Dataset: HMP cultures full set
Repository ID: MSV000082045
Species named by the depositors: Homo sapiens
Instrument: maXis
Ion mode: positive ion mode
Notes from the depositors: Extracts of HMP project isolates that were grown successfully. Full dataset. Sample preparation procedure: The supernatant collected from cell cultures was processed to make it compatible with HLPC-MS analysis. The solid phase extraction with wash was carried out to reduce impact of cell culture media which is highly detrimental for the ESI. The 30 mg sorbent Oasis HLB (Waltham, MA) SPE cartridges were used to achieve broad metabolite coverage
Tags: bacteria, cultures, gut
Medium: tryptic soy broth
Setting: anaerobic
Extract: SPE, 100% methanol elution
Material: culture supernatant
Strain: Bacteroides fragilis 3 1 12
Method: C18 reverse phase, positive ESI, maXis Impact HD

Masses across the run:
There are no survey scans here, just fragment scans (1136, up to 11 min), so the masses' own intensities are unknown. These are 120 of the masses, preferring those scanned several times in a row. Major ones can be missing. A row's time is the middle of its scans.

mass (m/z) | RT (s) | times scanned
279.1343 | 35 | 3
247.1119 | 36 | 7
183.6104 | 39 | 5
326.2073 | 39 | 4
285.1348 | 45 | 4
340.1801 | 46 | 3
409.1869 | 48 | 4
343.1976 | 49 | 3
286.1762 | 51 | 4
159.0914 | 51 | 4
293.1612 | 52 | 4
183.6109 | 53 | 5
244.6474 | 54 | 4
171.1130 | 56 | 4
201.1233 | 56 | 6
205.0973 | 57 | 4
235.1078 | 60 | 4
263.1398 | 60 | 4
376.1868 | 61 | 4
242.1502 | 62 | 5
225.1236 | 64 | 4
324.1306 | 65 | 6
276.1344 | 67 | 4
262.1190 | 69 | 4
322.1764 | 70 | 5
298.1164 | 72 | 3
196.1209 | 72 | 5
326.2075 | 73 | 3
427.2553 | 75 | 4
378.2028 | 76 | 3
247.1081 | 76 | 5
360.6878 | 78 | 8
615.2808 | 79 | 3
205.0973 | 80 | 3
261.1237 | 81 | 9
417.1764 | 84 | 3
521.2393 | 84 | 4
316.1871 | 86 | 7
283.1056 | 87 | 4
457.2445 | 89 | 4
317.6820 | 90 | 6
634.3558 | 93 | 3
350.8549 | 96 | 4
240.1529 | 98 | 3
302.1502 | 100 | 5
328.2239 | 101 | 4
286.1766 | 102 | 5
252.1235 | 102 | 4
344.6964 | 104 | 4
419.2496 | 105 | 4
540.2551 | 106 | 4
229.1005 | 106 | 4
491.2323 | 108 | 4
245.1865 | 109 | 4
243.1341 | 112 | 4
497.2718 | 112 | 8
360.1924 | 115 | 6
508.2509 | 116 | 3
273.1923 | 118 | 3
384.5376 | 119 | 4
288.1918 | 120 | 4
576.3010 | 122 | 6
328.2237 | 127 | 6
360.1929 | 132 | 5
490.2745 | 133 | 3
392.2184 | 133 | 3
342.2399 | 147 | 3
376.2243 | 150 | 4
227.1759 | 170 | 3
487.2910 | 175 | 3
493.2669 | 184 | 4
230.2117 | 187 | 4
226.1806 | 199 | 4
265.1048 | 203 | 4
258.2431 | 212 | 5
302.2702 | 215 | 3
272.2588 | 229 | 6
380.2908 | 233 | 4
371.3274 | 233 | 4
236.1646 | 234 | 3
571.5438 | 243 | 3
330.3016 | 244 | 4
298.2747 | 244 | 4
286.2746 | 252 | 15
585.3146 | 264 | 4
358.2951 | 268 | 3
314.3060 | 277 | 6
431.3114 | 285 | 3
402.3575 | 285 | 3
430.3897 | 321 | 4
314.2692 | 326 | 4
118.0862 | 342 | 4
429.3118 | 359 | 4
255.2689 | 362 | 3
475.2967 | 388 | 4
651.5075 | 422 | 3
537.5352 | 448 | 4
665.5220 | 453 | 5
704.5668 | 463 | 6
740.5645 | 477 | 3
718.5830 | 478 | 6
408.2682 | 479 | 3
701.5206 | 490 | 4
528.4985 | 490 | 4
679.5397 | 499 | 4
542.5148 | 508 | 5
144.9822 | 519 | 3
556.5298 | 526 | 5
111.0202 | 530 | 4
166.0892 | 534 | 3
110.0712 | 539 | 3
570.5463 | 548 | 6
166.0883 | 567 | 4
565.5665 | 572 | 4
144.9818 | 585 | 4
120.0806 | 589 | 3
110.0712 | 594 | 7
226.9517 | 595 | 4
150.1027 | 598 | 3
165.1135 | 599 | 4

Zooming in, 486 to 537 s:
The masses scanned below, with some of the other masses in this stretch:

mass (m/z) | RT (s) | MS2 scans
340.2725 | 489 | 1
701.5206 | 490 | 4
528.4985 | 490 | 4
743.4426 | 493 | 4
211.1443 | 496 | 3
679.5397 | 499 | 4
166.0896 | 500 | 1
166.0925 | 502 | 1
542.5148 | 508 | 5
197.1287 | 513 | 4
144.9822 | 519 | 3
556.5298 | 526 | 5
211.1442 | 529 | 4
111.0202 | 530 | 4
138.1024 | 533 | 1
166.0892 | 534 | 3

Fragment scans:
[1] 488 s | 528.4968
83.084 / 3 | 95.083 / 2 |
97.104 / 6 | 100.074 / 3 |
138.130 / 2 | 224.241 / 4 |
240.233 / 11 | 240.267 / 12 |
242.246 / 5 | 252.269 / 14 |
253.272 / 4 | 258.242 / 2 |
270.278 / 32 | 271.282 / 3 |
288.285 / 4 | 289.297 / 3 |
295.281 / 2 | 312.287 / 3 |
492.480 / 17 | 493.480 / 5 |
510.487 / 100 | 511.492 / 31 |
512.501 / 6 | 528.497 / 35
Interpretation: Ion C32H66NO4+, likely [M+H]+ of C32H65NO4; structure open. (p = 0.94). Likely class: Sphingolipids.
Assigned peaks: 528.497 precursor; 510.487 C32H64NO3+; 270.278 C17H36NO+; 252.269 C17H34N+; 242.246 C15H32NO+; 240.267 C16H34N+; 240.233 C15H30NO+

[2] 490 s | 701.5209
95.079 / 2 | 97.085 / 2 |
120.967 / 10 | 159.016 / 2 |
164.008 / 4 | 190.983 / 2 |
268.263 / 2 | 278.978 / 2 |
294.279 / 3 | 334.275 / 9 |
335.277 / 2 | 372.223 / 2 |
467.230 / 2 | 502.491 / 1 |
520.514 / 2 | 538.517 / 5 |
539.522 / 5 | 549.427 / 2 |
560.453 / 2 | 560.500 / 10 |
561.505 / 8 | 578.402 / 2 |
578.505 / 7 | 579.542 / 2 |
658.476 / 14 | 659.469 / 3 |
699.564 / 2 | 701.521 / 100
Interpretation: Tentatively the lipid PE-Cer 34:0;O3 (C36H75N2O7P, [M+Na]+). Another ion of the same compound would help confirm this. (p = 0.56).
Assigned peaks: 701.521 precursor; 659.469 C33H69N2NaO7P+; 658.476 C34H70NNaO7P+; 579.542 C34H72N2NaO3+; 560.500 C34H67NNaO3+; 538.517 C34H68NO3+; 502.491 C32H65NNaO+; 334.275 C21H36NO2+; 294.279 C19H36NO+; 268.263 C17H34NO+; 190.983 C2H5N2NaO5P+; 164.008 C2H8NNaO4P+; 120.967 C2H2O4P+

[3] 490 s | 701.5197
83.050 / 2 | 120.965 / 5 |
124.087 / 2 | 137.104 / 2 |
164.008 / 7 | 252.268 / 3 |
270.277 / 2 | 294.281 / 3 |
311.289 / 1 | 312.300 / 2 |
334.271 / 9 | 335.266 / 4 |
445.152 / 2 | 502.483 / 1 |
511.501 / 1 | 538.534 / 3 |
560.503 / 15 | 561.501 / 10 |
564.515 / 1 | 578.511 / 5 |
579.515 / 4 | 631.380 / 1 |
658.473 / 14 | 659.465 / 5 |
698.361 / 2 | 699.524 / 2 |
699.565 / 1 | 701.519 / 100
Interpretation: Tentatively the lipid PE-Cer 34:0;O3 (C36H75N2O7P, [M+Na]+). Another ion of the same compound would help confirm this. (p = 0.57).
Assigned peaks: 701.519 precursor; 658.473 C34H70NNaO7P+; 578.511 C34H69NNaO4+; 502.483 C30H64NO4+; 270.277 C17H36NO+; 252.268 C17H34N+; 164.008 C2H8NNaO4P+; 137.104 C6H14N2Na+; 83.050 C5H7O+

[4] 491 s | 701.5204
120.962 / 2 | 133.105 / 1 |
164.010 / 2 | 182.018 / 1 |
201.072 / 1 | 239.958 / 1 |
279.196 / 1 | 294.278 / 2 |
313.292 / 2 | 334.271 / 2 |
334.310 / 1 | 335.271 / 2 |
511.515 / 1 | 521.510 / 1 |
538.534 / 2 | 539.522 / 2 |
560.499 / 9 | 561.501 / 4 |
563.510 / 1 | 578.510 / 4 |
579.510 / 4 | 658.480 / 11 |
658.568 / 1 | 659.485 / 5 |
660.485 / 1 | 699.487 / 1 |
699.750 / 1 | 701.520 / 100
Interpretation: Ion C36H75N2NaO7P+, likely [M+Na]+ of C36H75N2O7P; structure open. (p = 0.90). Likely class: Organic phosphoric acids and derivatives.
Assigned peaks: 701.520 precursor; 658.480 C34H70NNaO7P+; 578.510 C34H69NNaO4+; 560.499 C34H67NNaO3+; 511.515 C32H67N2O2+; 334.310 C22H40NO+; 294.278 C19H36NO+; 182.018 C2H10NNaO5P+

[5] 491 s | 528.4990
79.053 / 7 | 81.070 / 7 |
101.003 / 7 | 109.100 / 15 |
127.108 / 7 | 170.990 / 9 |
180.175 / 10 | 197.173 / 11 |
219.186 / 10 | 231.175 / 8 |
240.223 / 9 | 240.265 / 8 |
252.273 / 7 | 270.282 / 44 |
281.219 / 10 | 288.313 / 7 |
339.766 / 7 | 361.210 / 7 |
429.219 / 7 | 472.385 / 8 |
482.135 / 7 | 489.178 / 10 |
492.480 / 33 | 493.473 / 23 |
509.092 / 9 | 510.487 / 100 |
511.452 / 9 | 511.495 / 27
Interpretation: Mass differences fit H2O to 510.487. Fragments with one fitting formula: 81.070 C6H9+. Formula: undetermined. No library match.

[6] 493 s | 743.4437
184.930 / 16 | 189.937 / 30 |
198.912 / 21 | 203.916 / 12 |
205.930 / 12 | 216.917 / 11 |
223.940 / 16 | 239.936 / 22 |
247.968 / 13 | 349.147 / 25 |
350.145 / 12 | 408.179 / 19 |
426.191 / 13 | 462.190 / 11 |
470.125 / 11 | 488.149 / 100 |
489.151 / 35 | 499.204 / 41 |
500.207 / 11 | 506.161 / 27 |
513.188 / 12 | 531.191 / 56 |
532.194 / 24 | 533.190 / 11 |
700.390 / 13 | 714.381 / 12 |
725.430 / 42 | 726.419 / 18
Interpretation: Mass differences fit NH3 to 726.419, H2O to 725.430. Formula: undetermined. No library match.

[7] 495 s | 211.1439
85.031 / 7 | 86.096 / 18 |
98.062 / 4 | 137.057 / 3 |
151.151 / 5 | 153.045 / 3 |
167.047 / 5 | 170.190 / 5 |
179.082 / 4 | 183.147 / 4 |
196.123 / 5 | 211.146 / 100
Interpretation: Fragments with one fitting formula: 86.096 C5H12N+. Formula: undetermined. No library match.

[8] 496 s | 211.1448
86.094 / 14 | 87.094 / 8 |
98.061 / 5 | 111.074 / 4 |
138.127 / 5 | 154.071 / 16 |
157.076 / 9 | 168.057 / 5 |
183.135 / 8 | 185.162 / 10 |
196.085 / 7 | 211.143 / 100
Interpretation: Composition C11H19N2O2+; not identified further. This scan alone may not settle the call.

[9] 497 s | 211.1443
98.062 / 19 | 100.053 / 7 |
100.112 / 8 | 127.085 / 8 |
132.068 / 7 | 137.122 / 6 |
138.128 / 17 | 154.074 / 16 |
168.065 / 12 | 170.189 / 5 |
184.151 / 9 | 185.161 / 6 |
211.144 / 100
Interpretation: Ion C11H19N2O2+, likely [M+H]+ of C11H18N2O2; structure open.

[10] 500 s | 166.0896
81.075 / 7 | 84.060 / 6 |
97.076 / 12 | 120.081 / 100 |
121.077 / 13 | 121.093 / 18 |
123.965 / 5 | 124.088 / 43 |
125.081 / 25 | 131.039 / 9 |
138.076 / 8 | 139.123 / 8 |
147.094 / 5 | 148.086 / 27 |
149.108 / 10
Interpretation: Formula: undetermined. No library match.

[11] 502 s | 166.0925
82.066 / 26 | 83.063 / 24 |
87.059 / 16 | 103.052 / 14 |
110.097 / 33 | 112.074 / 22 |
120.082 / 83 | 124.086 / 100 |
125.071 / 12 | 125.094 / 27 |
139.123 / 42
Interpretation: Formula: undetermined. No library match.

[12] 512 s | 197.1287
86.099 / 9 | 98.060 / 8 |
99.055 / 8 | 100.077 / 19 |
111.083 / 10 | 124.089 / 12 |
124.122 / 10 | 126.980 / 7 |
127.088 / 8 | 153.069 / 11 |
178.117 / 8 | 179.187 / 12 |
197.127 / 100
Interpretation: Best ion formula, uncertain: C10H17N2O2+.

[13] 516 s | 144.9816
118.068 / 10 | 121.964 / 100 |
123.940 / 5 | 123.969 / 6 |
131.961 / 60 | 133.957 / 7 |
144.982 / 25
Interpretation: Likely inorganic or metal-containing ion. (p = 0.80)

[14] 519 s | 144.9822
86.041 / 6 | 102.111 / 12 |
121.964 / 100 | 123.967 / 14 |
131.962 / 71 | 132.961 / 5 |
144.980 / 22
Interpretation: Likely inorganic or metal-containing ion. (p = 0.80)

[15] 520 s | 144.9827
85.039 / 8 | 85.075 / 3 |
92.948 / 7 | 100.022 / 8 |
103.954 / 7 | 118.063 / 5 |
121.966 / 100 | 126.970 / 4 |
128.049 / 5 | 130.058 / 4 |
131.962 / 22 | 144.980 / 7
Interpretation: Likely inorganic or metal-containing ion. (p = 0.80)

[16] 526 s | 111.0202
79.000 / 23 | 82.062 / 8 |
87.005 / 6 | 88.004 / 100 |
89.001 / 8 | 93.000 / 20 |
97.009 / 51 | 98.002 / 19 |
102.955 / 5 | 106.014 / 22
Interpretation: Best ion formula, uncertain: C2H8O3P+. This scan alone may not settle the call. Some main peaks are unassigned, so the spectrum may be mixed.

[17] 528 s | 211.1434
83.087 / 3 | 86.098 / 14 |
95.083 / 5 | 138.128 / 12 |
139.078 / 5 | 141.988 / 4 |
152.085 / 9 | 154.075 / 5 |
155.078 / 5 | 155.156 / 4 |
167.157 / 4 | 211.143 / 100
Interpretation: Best ion formula, uncertain: C11H19N2O2+.

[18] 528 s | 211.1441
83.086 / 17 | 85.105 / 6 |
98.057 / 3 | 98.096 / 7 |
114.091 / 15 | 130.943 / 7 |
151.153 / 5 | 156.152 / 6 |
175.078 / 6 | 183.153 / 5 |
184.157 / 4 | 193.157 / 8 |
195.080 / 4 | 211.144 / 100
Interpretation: Ion C11H19N2O2+, likely [M+H]+ of C11H18N2O2; structure open.

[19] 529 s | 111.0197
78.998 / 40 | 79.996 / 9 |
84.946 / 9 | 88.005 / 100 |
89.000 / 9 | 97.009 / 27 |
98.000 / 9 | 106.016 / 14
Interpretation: Best ion formula, uncertain: C2H8O3P+. This scan alone may not settle the call. Some main peaks are unassigned, so the spectrum may be mixed.

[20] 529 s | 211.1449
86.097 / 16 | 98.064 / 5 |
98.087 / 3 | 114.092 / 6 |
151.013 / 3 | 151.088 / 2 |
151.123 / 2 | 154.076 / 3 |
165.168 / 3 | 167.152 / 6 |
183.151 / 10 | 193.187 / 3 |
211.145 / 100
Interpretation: [M+H]+ of C11H18N2O2; a weak lead is Cyclo(proline-leucine), CC(C)CC1NC(=O)C2CCCN2C1=O or something close to it.

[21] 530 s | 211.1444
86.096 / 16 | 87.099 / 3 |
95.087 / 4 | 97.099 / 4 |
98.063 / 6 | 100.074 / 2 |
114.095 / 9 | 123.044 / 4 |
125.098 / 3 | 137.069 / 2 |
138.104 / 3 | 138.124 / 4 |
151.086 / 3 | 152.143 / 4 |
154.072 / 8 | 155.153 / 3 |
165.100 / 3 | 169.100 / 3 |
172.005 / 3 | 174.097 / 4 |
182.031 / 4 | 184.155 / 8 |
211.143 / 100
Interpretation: [M+H]+ of C11H18N2O2; a weak lead is Cyclo(proline-leucine), CC(C)CC1NC(=O)C2CCCN2C1=O or something close to it.

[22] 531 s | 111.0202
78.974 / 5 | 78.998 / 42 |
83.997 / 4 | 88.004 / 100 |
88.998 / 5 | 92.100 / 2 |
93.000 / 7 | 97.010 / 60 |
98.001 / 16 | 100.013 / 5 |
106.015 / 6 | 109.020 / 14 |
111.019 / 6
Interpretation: Best ion formula, uncertain: C2H8O3P+. This scan alone may not settle the call. Some main peaks are unassigned, so the spectrum may be mixed.

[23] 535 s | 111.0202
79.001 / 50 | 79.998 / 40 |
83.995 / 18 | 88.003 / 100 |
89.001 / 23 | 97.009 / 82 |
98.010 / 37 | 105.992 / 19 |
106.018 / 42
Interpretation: Best ion formula, uncertain: C2H8O3P+. This scan alone may not settle the call. Some main peaks are unassigned, so the spectrum may be mixed.

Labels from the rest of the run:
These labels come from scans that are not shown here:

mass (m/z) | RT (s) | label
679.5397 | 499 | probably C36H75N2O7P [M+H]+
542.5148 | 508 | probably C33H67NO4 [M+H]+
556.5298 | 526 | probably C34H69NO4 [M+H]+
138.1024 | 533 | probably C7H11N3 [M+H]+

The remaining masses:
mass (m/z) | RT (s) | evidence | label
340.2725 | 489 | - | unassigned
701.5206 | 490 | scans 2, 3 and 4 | tentatively PE-Cer 34:0;O3, C36H75N2O7P [M+Na]+
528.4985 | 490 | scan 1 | probably C32H65NO4 [M+H]+
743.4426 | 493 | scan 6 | unassigned
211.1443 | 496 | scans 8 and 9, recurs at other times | probably C11H18N2O2 [M+H]+ (perhaps background, or a peak's tail)
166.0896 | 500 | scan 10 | unassigned
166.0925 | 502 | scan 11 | unassigned
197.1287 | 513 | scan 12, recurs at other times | tentatively C10H17N2O2+ (perhaps background, or a peak's tail)
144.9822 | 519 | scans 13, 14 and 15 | probably an inorganic or metal-containing ion
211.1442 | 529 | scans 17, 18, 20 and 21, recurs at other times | tentatively Cyclo(proline-leucine) or an isomer, C11H18N2O2 [M+H]+ (perhaps background, or a peak's tail)
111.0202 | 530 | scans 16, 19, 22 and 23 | tentatively C2H8O3P+ (the spectrum may be mixed)
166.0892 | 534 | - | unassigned